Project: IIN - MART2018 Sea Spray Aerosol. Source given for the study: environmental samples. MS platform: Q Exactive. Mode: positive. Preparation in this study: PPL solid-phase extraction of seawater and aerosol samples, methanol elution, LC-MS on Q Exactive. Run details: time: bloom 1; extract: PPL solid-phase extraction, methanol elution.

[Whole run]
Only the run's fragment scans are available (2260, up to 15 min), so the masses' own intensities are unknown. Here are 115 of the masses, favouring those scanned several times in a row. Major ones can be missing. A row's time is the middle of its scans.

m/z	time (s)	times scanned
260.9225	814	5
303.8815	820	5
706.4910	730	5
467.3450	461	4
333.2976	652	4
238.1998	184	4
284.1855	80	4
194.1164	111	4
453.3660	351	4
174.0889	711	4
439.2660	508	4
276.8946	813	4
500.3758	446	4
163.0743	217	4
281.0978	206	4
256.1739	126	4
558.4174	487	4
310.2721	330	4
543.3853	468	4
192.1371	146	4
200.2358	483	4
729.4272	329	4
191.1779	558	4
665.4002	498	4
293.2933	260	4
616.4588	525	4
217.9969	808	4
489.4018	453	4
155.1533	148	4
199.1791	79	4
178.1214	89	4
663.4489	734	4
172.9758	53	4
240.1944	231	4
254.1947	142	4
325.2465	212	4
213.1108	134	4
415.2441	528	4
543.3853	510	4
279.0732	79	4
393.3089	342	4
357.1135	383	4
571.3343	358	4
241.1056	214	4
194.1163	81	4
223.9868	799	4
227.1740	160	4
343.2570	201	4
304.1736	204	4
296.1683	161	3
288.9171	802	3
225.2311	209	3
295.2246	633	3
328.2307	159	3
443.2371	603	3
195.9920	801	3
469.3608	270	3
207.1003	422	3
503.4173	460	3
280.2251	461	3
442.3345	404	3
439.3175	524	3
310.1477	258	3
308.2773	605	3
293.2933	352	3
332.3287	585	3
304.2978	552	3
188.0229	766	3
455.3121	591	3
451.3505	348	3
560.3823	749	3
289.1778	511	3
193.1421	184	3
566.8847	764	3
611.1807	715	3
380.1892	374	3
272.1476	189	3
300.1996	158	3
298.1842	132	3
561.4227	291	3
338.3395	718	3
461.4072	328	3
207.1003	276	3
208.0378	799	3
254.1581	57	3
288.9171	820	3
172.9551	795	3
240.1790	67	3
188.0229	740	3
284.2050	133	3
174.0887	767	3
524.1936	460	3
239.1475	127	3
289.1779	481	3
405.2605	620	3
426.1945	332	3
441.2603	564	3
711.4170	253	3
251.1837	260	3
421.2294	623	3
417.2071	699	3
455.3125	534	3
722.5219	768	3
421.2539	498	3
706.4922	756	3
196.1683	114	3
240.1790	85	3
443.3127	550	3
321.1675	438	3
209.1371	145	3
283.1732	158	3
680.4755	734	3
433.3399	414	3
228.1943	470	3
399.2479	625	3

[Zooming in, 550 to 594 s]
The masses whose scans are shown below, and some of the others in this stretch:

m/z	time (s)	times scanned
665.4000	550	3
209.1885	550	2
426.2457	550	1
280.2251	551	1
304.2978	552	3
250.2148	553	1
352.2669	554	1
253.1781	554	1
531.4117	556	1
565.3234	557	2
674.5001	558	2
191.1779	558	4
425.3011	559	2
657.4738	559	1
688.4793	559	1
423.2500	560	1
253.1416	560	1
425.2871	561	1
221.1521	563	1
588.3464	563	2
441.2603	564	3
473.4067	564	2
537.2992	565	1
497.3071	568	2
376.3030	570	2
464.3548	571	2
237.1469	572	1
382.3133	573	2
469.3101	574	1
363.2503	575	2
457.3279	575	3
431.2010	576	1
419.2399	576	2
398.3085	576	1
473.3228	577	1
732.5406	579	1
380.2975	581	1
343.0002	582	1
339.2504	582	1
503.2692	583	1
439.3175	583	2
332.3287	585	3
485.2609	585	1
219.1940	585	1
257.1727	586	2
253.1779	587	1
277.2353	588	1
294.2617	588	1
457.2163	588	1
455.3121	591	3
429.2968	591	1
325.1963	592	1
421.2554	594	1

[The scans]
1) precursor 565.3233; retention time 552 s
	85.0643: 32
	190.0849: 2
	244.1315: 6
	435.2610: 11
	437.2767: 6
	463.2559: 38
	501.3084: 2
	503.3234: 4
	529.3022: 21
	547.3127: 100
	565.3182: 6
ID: Composition C33H45N2O6+; not identified further. Estimated probability 0.95.
Annotated peaks: m/z 85.0643 C5H9O+ | m/z 244.1315 C15H18NO2+ | m/z 435.2610 C27H35N2O3+ | m/z 437.2767 C27H37N2O3+ | m/z 463.2559 C28H35N2O4+ | m/z 503.3234 C32H43N2O3+ | m/z 529.3022 C33H41N2O4+ | m/z 547.3127 C33H43N2O5+ | m/z 565.3182 C33H45N2O6+ (precursor)

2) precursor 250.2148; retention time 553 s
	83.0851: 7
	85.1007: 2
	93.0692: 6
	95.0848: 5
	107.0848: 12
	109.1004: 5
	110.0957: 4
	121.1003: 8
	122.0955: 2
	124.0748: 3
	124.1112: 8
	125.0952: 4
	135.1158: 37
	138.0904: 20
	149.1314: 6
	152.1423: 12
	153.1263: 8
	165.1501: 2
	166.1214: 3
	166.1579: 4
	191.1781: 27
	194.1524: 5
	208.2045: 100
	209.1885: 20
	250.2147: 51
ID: Composition C16H28NO+; not identified further. Estimated probability 0.99.
Annotated peaks: m/z 83.0851 C6H11+ | m/z 93.0692 C7H9+ | m/z 95.0848 C7H11+ | m/z 107.0848 C8H11+ | m/z 109.1004 C8H13+ | m/z 121.1003 C9H13+ | m/z 124.1112 C8H14N+ | m/z 135.1158 C10H15+ | m/z 138.0904 C8H12NO+ | m/z 149.1314 C11H17+ | m/z 152.1423 C10H18N+ | m/z 153.1263 C10H17O+ | m/z 191.1781 C14H23+ | m/z 194.1524 C12H20NO+ | m/z 208.2045 C14H26N+ | m/z 209.1885 C14H25O+ | m/z 250.2147 C16H28NO+ (precursor)

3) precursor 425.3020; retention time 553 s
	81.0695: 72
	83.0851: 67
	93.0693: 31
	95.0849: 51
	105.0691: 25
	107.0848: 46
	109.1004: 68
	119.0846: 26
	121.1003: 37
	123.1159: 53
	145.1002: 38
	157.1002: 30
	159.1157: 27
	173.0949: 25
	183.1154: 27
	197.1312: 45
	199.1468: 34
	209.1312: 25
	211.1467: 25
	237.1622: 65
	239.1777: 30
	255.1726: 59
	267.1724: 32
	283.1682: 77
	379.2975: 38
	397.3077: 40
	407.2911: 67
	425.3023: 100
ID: Composition C28H41O3+; not identified further. Estimated probability 1.00.
Annotated peaks: m/z 81.0695 C6H9+ | m/z 83.0851 C6H11+ | m/z 93.0693 C7H9+ | m/z 95.0849 C7H11+ | m/z 105.0691 C8H9+ | m/z 107.0848 C8H11+ | m/z 109.1004 C8H13+ | m/z 119.0846 C9H11+ | m/z 121.1003 C9H13+ | m/z 123.1159 C9H15+ | m/z 145.1002 C11H13+ | m/z 157.1002 C12H13+ | m/z 159.1157 C12H15+ | m/z 173.0949 C12H13O+ | m/z 183.1154 C14H15+ | m/z 197.1312 C15H17+ | m/z 199.1468 C15H19+ | m/z 209.1312 C16H17+ | m/z 211.1467 C16H19+ | m/z 237.1622 C18H21+ | m/z 239.1777 C18H23+ | m/z 255.1726 C18H23O+ | m/z 267.1724 C19H23O+ | m/z 283.1682 C19H23O2+ | m/z 379.2975 C27H39O+ | m/z 397.3077 C27H41O2+ | m/z 407.2911 C28H39O2+ | m/z 425.3023 C28H41O3+ (precursor)

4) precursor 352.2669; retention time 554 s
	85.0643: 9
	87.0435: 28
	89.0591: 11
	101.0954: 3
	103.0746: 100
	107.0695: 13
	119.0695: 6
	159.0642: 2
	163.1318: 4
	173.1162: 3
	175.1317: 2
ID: C17H38NO6+; most likely C17H34O6 as [M+NH4]+. No structure assigned. Estimated probability 0.74. Likely class: Organooxygen compounds.
Annotated peaks: m/z 85.0643 C5H9O+ | m/z 87.0435 C4H7O2+ | m/z 89.0591 C4H9O2+ | m/z 103.0746 C5H11O2+ | m/z 107.0695 C4H11O3+ | m/z 119.0695 C5H11O3+

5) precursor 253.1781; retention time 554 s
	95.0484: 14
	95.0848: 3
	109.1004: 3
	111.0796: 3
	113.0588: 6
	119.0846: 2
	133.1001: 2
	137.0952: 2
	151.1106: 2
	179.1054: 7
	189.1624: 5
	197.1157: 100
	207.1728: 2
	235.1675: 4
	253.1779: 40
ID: C15H25O3+; most likely C15H24O3 as [M+H]+. No structure assigned. Estimated probability 0.96.
Annotated peaks: m/z 95.0484 C6H7O+ | m/z 113.0588 C6H9O2+ | m/z 179.1054 C11H15O2+ | m/z 189.1624 C14H21+ | m/z 197.1157 C11H17O3+ | m/z 253.1779 C15H25O3+ (precursor)

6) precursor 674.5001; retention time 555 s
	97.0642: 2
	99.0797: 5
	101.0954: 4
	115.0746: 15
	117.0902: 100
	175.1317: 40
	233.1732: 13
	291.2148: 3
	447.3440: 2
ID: [M+NH4]+ of C33H68O12, probably PPG (11), CC(O)COC(C)COC(C)COC(C)COC(C)COC(C)COC(C)COC(C)COC(C)COC(C)COC(C)CO. Estimated probability 0.71. Likely class: Organooxygen compounds.
Annotated peaks: m/z 99.0797 C6H11O+ | m/z 101.0954 C6H13O+ | m/z 115.0746 C6H11O2+ | m/z 117.0902 C6H13O2+ | m/z 175.1317 C9H19O3+ | m/z 233.1732 C12H25O4+
Chance of each structure for C33H68O12 [M+NH4]+: PPG (11), CC(O)COC(C)COC(C)COC(C)COC(C)COC(C)COC(C)COC(C)COC(C)COC(C)COC(C)CO 71% | something else 29%

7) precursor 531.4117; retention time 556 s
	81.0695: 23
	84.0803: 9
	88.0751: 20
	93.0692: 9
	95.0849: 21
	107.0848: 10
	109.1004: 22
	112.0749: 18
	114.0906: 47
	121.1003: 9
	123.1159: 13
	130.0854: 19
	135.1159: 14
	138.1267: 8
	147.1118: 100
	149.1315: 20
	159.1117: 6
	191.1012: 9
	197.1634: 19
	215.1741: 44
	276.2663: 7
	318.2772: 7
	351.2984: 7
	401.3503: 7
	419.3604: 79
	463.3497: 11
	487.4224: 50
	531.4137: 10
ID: Composition C32H55N2O4+; not identified further. Estimated probability 0.95. Likely class: Prenol lipids.
Annotated peaks: m/z 81.0695 C6H9+ | m/z 84.0803 C5H10N+ | m/z 88.0751 C4H10NO+ | m/z 93.0692 C7H9+ | m/z 95.0849 C7H11+ | m/z 107.0848 C8H11+ | m/z 109.1004 C8H13+ | m/z 112.0749 C6H10NO+ | m/z 114.0906 C6H12NO+ | m/z 121.1003 C9H13+ | m/z 123.1159 C9H15+ | m/z 130.0854 C6H12NO2+ | m/z 135.1159 C10H15+ | m/z 138.1267 C9H16N+ | m/z 147.1118 C6H15N2O2+ | m/z 149.1315 C11H17+ | m/z 159.1117 C7H15N2O2+ | m/z 191.1012 C7H15N2O4+ | m/z 197.1634 C11H21N2O+ | m/z 215.1741 C11H23N2O2+ | m/z 276.2663 C19H34N+ | m/z 318.2772 C21H36NO+ | m/z 351.2984 C21H39N2O2+ | m/z 401.3503 C26H45N2O+ | m/z 419.3604 C26H47N2O2+ | m/z 463.3497 C27H47N2O4+ | m/z 487.4224 C31H55N2O2+ | m/z 531.4137 C32H55N2O4+ (precursor)

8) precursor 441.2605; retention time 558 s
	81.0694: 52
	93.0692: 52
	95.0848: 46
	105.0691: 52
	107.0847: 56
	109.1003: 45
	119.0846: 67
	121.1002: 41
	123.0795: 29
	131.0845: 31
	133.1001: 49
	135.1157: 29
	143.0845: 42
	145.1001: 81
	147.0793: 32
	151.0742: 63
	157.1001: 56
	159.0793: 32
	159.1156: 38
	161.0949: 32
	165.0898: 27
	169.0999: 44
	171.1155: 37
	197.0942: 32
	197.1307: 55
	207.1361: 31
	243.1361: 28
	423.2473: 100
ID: Composition C27H37O5+; not identified further. Estimated probability 1.00.
Annotated peaks: m/z 81.0694 C6H9+ | m/z 93.0692 C7H9+ | m/z 95.0848 C7H11+ | m/z 105.0691 C8H9+ | m/z 107.0847 C8H11+ | m/z 109.1003 C8H13+ | m/z 119.0846 C9H11+ | m/z 121.1002 C9H13+ | m/z 123.0795 C8H11O+ | m/z 131.0845 C10H11+ | m/z 133.1001 C10H13+ | m/z 135.1157 C10H15+ | m/z 143.0845 C11H11+ | m/z 145.1001 C11H13+ | m/z 147.0793 C10H11O+ | m/z 151.0742 C9H11O2+ | m/z 157.1001 C12H13+ | m/z 159.0793 C11H11O+ | m/z 159.1156 C12H15+ | m/z 161.0949 C11H13O+ | m/z 165.0898 C10H13O2+ | m/z 169.0999 C13H13+ | m/z 171.1155 C13H15+ | m/z 197.0942 C14H13O+ | m/z 197.1307 C15H17+ | m/z 207.1361 C13H19O2+ | m/z 243.1361 C16H19O2+

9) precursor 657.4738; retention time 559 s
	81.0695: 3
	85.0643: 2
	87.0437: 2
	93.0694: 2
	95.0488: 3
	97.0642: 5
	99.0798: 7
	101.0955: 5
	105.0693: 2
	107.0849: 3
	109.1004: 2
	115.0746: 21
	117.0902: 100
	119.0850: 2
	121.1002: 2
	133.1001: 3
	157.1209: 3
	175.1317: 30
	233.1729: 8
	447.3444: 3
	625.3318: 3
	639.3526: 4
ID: Comes out with scan 6, and the two masses fit one molecule, C33H68O12, as [M+NH4]+ there and [M+H]+ here. [M+H]+ of C33H68O12, probably PPG (11), CC(O)COC(C)COC(C)COC(C)COC(C)COC(C)COC(C)COC(C)COC(C)COC(C)COC(C)CO. Estimated probability 0.87.
Annotated peaks: m/z 97.0642 C6H9O+ | m/z 99.0798 C6H11O+ | m/z 101.0955 C6H13O+ | m/z 115.0746 C6H11O2+ | m/z 117.0902 C6H13O2+ | m/z 175.1317 C9H19O3+ | m/z 233.1729 C12H25O4+
Chance of each structure for C33H68O12 [M+H]+: PPG (11), CC(O)COC(C)COC(C)COC(C)COC(C)COC(C)COC(C)COC(C)COC(C)COC(C)COC(C)CO 87% | something else 13%

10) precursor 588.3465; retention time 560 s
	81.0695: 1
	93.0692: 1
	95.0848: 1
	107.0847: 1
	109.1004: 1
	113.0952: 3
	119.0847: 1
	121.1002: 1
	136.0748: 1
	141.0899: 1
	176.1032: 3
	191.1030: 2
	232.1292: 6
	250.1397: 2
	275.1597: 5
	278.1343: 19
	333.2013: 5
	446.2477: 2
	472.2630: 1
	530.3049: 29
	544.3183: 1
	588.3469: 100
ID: C31H51NNaO8+; most likely C31H51NO8 as [M+Na]+. No structure assigned. Estimated probability 0.84. Likely class: Prenol lipids.
Annotated peaks: m/z 95.0848 C7H11+ | m/z 113.0952 C7H13O+ | m/z 141.0899 C8H13O2+ | m/z 176.1032 C9H15NNaO+ | m/z 191.1030 C10H16NaO2+ | m/z 232.1292 C12H19NNaO2+ | m/z 250.1397 C12H21NNaO3+ | m/z 275.1597 C15H24NaO3+ | m/z 278.1343 C13H21NNaO4+ | m/z 333.2013 C18H30NaO4+ | m/z 446.2477 C23H37NNaO6+ | m/z 530.3049 C28H45NNaO7+ | m/z 588.3469 C31H51NNaO8+ (precursor)
Chance of each structure for C31H51NO8 [M+Na]+: CCNC(=O)OC1C=CC(C)C(C(C)=CC=CC(C)CC2OC2C(C)C(O)CC)OC(=O)CC(O)CCC1(C)O 7% | CCC(O)C(C)C1OC1CC(C)C=CC=C(C)C1OC(=O)CC(O)CCC(C)(O)C(OC(=O)N(C)C)C=CC1C 6% | CCC(O)C(C)C1OC1CC(C)(O)C=CC=C(C)C1C(C)C=CC(OC(C)=O)C(C)(O)CCC(O)CC(=O)N1C 4% | something else 83%

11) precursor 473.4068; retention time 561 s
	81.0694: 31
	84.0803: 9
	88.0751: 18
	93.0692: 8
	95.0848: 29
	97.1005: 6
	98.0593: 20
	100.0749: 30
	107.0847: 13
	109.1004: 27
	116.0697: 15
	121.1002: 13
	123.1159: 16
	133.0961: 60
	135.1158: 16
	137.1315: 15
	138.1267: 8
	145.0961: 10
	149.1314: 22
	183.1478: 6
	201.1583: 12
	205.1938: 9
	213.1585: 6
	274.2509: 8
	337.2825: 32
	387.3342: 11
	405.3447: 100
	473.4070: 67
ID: C30H53N2O2+; most likely C30H52N2O2 as [M+H]+. No structure assigned. Estimated probability 0.71.
Annotated peaks: m/z 81.0694 C6H9+ | m/z 84.0803 C5H10N+ | m/z 88.0751 C4H10NO+ | m/z 93.0692 C7H9+ | m/z 95.0848 C7H11+ | m/z 97.1005 C7H13+ | m/z 98.0593 C5H8NO+ | m/z 100.0749 C5H10NO+ | m/z 107.0847 C8H11+ | m/z 109.1004 C8H13+ | m/z 116.0697 C5H10NO2+ | m/z 121.1002 C9H13+ | m/z 123.1159 C9H15+ | m/z 133.0961 C5H13N2O2+ | m/z 135.1158 C10H15+ | m/z 137.1315 C10H17+ | m/z 138.1267 C9H16N+ | m/z 145.0961 C6H13N2O2+ | m/z 149.1314 C11H17+ | m/z 183.1478 C10H19N2O+ | m/z 201.1583 C10H21N2O2+ | m/z 205.1938 C15H25+ | m/z 213.1585 C11H21N2O2+ | m/z 274.2509 C19H32N+ | m/z 337.2825 C20H37N2O2+ | m/z 387.3342 C25H43N2O+ | m/z 405.3447 C25H45N2O2+ | m/z 473.4070 C30H53N2O2+ (precursor)

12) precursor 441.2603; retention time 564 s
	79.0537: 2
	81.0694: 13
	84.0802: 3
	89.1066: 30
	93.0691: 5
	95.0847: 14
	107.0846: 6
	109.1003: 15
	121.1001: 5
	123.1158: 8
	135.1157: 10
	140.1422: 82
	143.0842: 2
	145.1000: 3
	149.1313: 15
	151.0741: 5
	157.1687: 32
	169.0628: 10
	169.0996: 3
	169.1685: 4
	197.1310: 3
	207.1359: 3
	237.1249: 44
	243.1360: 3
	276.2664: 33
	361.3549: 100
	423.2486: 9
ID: Tentative composition C27H37O5+. Much of the strong signal is not assigned to this ion.

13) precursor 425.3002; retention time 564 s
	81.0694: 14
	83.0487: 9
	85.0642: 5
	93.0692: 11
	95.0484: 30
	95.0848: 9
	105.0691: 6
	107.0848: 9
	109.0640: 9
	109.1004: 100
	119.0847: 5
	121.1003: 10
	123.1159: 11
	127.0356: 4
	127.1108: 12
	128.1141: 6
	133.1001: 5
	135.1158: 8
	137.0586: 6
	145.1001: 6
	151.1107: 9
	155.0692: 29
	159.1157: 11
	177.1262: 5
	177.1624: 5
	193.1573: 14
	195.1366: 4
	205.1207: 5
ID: Ranked ion formulas (unconfirmed): C21H46O6P+ 0.84; C26H42NaO3+ 0.11. Top candidate: [M+H]+ of C21H45O6P. Under C21H46O6P+: peaks explained: 205.1207 C13H17O2+, 195.1366 C12H19O2+, 193.1573 C13H21O+, 177.1624 C13H21+, 177.1262 C12H17O+, 159.1157 C12H15+, 155.0692 C8H11O3+, 151.1107 C10H15O+, 145.1001 C11H13+, 137.0586 C8H9O2+, 135.1158 C10H15+, 133.1001 C10H13+, 127.1108 C8H15O+, 123.1159 C9H15+, 121.1003 C9H13+, 119.0847 C9H11+, 109.1004 C8H13+, 109.0640 C7H9O+, 107.0848 C8H11+, 105.0691 C8H9+, 95.0848 C7H11+, 95.0484 C6H7O+, 93.0692 C7H9+, 85.0642 C5H9O+, 83.0487 C5H7O+, 81.0694 C6H9+. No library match.

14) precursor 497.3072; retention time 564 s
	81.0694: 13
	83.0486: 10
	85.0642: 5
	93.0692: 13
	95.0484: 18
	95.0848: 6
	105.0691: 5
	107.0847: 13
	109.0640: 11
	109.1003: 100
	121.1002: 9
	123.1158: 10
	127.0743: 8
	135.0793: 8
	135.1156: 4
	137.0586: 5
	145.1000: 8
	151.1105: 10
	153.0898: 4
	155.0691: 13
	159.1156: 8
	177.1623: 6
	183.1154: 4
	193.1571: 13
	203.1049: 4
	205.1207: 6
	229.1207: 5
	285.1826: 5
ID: C27H45O8+; most likely C27H44O8 as [M+H]+. No structure assigned. Estimated probability 0.85.
Annotated peaks: m/z 81.0694 C6H9+ | m/z 83.0486 C5H7O+ | m/z 85.0642 C5H9O+ | m/z 93.0692 C7H9+ | m/z 95.0484 C6H7O+ | m/z 95.0848 C7H11+ | m/z 105.0691 C8H9+ | m/z 107.0847 C8H11+ | m/z 109.0640 C7H9O+ | m/z 109.1003 C8H13+ | m/z 121.1002 C9H13+ | m/z 123.1158 C9H15+ | m/z 127.0743 C7H11O2+ | m/z 135.0793 C9H11O+ | m/z 135.1156 C10H15+ | m/z 137.0586 C8H9O2+ | m/z 145.1000 C11H13+ | m/z 151.1105 C10H15O+ | m/z 153.0898 C9H13O2+ | m/z 155.0691 C8H11O3+ | m/z 159.1156 C12H15+ | m/z 177.1623 C13H21+ | m/z 183.1154 C14H15+ | m/z 193.1571 C13H21O+ | m/z 203.1049 C13H15O2+ | m/z 205.1207 C13H17O2+ | m/z 229.1207 C15H17O2+

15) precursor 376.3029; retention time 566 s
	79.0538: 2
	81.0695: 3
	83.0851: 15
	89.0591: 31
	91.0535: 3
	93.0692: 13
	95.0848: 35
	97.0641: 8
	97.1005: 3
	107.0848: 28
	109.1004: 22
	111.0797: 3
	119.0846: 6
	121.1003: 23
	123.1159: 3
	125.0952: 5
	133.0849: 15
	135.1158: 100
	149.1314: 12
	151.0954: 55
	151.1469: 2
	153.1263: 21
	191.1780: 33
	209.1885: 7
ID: C20H42NO5+; most likely C20H38O5 as [M+NH4]+. No structure assigned. Estimated probability 0.89.
Annotated peaks: m/z 83.0851 C6H11+ | m/z 93.0692 C7H9+ | m/z 95.0848 C7H11+ | m/z 97.0641 C6H9O+ | m/z 107.0848 C8H11+ | m/z 109.1004 C8H13+ | m/z 119.0846 C9H11+ | m/z 121.1003 C9H13+ | m/z 125.0952 C8H13O+ | m/z 135.1158 C10H15+ | m/z 149.1314 C11H17+ | m/z 151.0954 C6H15O4+ | m/z 153.1263 C10H17O+ | m/z 191.1780 C14H23+

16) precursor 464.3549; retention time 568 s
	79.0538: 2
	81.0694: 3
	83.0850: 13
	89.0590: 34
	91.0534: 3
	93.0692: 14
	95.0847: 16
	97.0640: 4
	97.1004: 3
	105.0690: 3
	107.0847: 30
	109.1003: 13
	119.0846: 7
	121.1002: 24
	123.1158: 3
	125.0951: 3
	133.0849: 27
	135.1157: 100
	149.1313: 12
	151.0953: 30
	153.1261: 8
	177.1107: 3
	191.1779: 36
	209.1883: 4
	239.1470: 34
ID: C24H50NO7+; most likely C24H46O7 as [M+NH4]+. No structure assigned. A better scan would help confirm this. Estimated probability 0.80.
Annotated peaks: m/z 83.0850 C6H11+ | m/z 93.0692 C7H9+ | m/z 95.0847 C7H11+ | m/z 107.0847 C8H11+ | m/z 109.1003 C8H13+ | m/z 119.0846 C9H11+ | m/z 121.1002 C9H13+ | m/z 135.1157 C10H15+ | m/z 149.1313 C11H17+ | m/z 151.0953 C6H15O4+ | m/z 153.1261 C10H17O+ | m/z 191.1779 C14H23+ | m/z 209.1883 C14H25O+ | m/z 239.1470 C10H23O6+

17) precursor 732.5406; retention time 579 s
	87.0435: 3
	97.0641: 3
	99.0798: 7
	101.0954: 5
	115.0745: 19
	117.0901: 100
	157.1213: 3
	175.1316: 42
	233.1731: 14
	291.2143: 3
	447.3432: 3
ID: [M+NH4]+ of C36H74O13, probably PPG (12), CC(O)COC(C)COC(C)COC(C)COC(C)COC(C)COC(C)COC(C)COC(C)COC(C)COC(C)COC(C)CO. Estimated probability 0.89.
Annotated peaks: m/z 99.0798 C6H11O+ | m/z 101.0954 C6H13O+ | m/z 115.0745 C6H11O2+ | m/z 117.0901 C6H13O2+ | m/z 175.1316 C9H19O3+ | m/z 233.1731 C12H25O4+
Chance of each structure for C36H74O13 [M+NH4]+: PPG (12), CC(O)COC(C)COC(C)COC(C)COC(C)COC(C)COC(C)COC(C)COC(C)COC(C)COC(C)COC(C)CO 89% | something else 11%

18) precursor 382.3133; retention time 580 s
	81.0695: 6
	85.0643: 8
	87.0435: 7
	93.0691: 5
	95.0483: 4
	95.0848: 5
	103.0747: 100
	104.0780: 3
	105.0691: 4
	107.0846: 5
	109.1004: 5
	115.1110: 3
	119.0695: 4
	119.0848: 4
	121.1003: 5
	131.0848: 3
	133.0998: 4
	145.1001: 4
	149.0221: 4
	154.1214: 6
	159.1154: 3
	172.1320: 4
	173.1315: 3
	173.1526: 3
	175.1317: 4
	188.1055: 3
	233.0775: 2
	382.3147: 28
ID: C19H44NO6+; most likely C19H40O6 as [M+NH4]+. No structure assigned. A better scan would help confirm this. Estimated probability 0.75.
Annotated peaks: m/z 81.0695 C6H9+ | m/z 85.0643 C5H9O+ | m/z 87.0435 C4H7O2+ | m/z 93.0691 C7H9+ | m/z 95.0483 C6H7O+ | m/z 95.0848 C7H11+ | m/z 103.0747 C5H11O2+ | m/z 105.0691 C8H9+ | m/z 107.0846 C8H11+ | m/z 109.1004 C8H13+ | m/z 119.0848 C9H11+ | m/z 121.1003 C9H13+ | m/z 133.0998 C10H13+ | m/z 154.1214 C9H16NO+ | m/z 172.1320 C9H18NO2+ | m/z 382.3147 C19H44NO6+ (precursor)

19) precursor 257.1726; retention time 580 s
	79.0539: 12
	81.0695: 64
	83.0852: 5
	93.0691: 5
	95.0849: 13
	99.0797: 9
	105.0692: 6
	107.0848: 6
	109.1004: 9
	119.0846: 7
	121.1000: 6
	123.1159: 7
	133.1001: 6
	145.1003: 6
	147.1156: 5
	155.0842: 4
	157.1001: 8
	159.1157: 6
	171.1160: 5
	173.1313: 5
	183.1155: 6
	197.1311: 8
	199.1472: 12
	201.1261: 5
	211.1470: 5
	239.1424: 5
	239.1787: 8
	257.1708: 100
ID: Ranked ion formulas (unconfirmed): C14H25O4+ 0.55. Under C14H25O4+: fragments: 173.1313 C13H17+, 171.1160 C13H15+, 159.1157 C12H15+, 157.1001 C12H13+, 155.0842 C12H11+, 147.1156 C11H15+, 145.1003 C11H13+, 133.1001 C10H13+, 123.1159 C9H15+, 121.1000 C9H13+, 119.0846 C9H11+, 109.1004 C8H13+, 107.0848 C8H11+, 105.0692 C8H9+, 99.0797 C6H11O+, 95.0849 C7H11+, 93.0691 C7H9+, 83.0852 C6H11+, 81.0695 C6H9+, 79.0539 C6H7+. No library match.

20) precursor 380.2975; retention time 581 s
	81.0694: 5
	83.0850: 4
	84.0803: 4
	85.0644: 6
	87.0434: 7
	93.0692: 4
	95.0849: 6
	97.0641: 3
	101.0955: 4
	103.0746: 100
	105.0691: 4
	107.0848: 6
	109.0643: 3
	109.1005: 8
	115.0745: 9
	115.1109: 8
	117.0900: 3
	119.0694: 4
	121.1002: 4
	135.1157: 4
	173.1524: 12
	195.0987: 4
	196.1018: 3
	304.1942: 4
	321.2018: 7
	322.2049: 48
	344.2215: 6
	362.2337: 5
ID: Low-mass fragments fit 173.1524 C10H21O2+, 115.1109 C7H15O+, 115.0745 C6H11O2+, 109.1005 C8H13+, 107.0848 C8H11+, 103.0746 C5H11O2+, 95.0849 C7H11+, 87.0434 C4H7O2+, 85.0644 C5H9O+. No formula scored well. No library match.

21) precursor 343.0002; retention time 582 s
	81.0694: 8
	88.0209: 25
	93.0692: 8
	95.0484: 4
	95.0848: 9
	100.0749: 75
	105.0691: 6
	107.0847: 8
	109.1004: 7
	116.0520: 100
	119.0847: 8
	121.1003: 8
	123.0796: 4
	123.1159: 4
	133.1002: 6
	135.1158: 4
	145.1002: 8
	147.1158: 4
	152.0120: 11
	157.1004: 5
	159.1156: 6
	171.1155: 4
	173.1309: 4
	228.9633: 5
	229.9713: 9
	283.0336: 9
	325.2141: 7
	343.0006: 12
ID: Low-mass fragments fit 133.1002 C10H13+, 121.1003 C9H13+, 119.0847 C9H11+, 109.1004 C8H13+, 107.0847 C8H11+, 105.0691 C8H9+, 100.0749 C5H10NO+, 95.0848 C7H11+, 93.0692 C7H9+, 81.0694 C6H9+. Ranked ion formulas (unconfirmed): C10H12N2NaO6S2+ 0.10. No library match.

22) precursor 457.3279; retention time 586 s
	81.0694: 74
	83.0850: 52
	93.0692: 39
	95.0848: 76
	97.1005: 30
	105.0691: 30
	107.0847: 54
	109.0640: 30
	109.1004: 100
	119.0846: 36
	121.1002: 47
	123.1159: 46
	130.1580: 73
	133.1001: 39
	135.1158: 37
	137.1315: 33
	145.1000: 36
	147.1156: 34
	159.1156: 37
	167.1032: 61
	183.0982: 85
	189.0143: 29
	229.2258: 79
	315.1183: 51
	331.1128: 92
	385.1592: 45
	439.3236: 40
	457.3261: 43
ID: Tentative composition C29H45O4+. Estimated probability 0.77.
Annotated peaks: m/z 81.0694 C6H9+ | m/z 83.0850 C6H11+ | m/z 93.0692 C7H9+ | m/z 95.0848 C7H11+ | m/z 97.1005 C7H13+ | m/z 105.0691 C8H9+ | m/z 107.0847 C8H11+ | m/z 109.0640 C7H9O+ | m/z 109.1004 C8H13+ | m/z 119.0846 C9H11+ | m/z 121.1002 C9H13+ | m/z 123.1159 C9H15+ | m/z 133.1001 C10H13+ | m/z 135.1158 C10H15+ | m/z 137.1315 C10H17+ | m/z 145.1000 C11H13+ | m/z 147.1156 C11H15+ | m/z 159.1156 C12H15+ | m/z 457.3261 C29H45O4+ (precursor)

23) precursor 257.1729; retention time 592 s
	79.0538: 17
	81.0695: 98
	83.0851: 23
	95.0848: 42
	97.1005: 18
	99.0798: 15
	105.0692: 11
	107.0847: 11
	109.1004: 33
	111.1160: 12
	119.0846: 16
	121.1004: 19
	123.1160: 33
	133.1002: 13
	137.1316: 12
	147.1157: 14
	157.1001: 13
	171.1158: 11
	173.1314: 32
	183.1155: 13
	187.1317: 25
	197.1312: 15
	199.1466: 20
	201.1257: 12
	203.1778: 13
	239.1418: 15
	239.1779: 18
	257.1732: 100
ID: Composition C14H25O4+; not identified further. Estimated probability 0.99.
Annotated peaks: m/z 79.0538 C6H7+ | m/z 81.0695 C6H9+ | m/z 83.0851 C6H11+ | m/z 95.0848 C7H11+ | m/z 97.1005 C7H13+ | m/z 99.0798 C6H11O+ | m/z 105.0692 C8H9+ | m/z 107.0847 C8H11+ | m/z 109.1004 C8H13+ | m/z 111.1160 C8H15+ | m/z 119.0846 C9H11+ | m/z 121.1004 C9H13+ | m/z 123.1160 C9H15+ | m/z 133.1002 C10H13+ | m/z 137.1316 C10H17+ | m/z 147.1157 C11H15+ | m/z 157.1001 C12H13+ | m/z 171.1158 C13H15+ | m/z 173.1314 C13H17+ | m/z 187.1317 C10H19O3+ | m/z 257.1732 C14H25O4+ (precursor)

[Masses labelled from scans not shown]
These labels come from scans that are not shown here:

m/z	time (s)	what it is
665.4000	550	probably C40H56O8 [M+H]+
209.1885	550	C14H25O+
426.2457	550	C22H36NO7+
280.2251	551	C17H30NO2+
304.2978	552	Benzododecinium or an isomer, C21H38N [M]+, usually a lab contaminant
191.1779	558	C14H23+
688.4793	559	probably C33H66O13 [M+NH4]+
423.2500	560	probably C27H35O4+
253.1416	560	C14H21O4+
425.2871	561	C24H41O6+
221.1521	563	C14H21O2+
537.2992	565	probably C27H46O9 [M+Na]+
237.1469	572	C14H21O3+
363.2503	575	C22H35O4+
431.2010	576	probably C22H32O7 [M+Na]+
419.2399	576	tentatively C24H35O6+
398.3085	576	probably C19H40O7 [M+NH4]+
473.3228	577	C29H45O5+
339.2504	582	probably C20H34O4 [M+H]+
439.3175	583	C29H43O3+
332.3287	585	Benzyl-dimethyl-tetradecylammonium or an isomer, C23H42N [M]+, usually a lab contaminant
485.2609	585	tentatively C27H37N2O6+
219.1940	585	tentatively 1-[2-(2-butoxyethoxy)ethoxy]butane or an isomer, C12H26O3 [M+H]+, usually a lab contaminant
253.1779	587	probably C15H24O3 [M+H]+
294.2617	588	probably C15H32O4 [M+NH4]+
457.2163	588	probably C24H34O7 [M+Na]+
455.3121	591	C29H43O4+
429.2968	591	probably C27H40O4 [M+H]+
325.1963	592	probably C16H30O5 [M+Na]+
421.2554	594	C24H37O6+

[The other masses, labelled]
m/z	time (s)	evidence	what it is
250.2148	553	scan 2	C16H28NO+
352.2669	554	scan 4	probably C17H34O6 [M+NH4]+
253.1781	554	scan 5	probably C15H24O3 [M+H]+
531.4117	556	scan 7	C32H55N2O4+
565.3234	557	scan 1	C33H45N2O6+
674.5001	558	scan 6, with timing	probably [M+NH4]+ of the molecule that gives 657.4738 (likely PPG (11)), usually a lab contaminant
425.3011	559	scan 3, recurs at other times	C28H41O3+ (perhaps background, or a peak's tail)
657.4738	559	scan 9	likely PPG (11), C33H68O12 [M+H]+, usually a lab contaminant
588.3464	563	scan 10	probably C31H51NO8 [M+Na]+
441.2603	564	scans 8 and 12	C27H37O5+
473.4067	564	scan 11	probably C30H52N2O2 [M+H]+
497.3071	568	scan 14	probably C27H44O8 [M+H]+
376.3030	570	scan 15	probably C20H38O5 [M+NH4]+, in a PEG-type series, so probably a contaminant
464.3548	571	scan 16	probably C24H46O7 [M+NH4]+, in a PEG-type series, so probably a contaminant
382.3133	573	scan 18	probably C19H40O6 [M+NH4]+
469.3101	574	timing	probably [M+Na]+ of the molecule that gives 464.3548 (C24H46O7), in a PEG-type series, so probably a contaminant
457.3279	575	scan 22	tentatively C29H45O4+
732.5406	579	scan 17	likely PPG (12), C36H74O13 [M+NH4]+, usually a lab contaminant
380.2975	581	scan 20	not assigned
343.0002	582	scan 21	not assigned
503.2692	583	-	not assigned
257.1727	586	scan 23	C14H25O4+
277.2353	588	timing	probably [M+H]+ of the molecule that gives 294.2617 (C15H32O4)

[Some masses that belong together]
- At 559 s, 2 masses probably come from one molecule, likely PPG (11) (C33H68O12), usually a lab contaminant: 657.4738 [M+H]+ and 674.5001 [M+NH4]+.
- At 571 s, 2 masses probably come from one molecule, C24H46O7, in a PEG-type series, so probably a contaminant: 464.3548 [M+NH4]+ and 469.3101 [M+Na]+.
- At 588 s, 2 masses probably come from one molecule, C15H32O4: 294.2617 [M+NH4]+ and 277.2353 [M+H]+.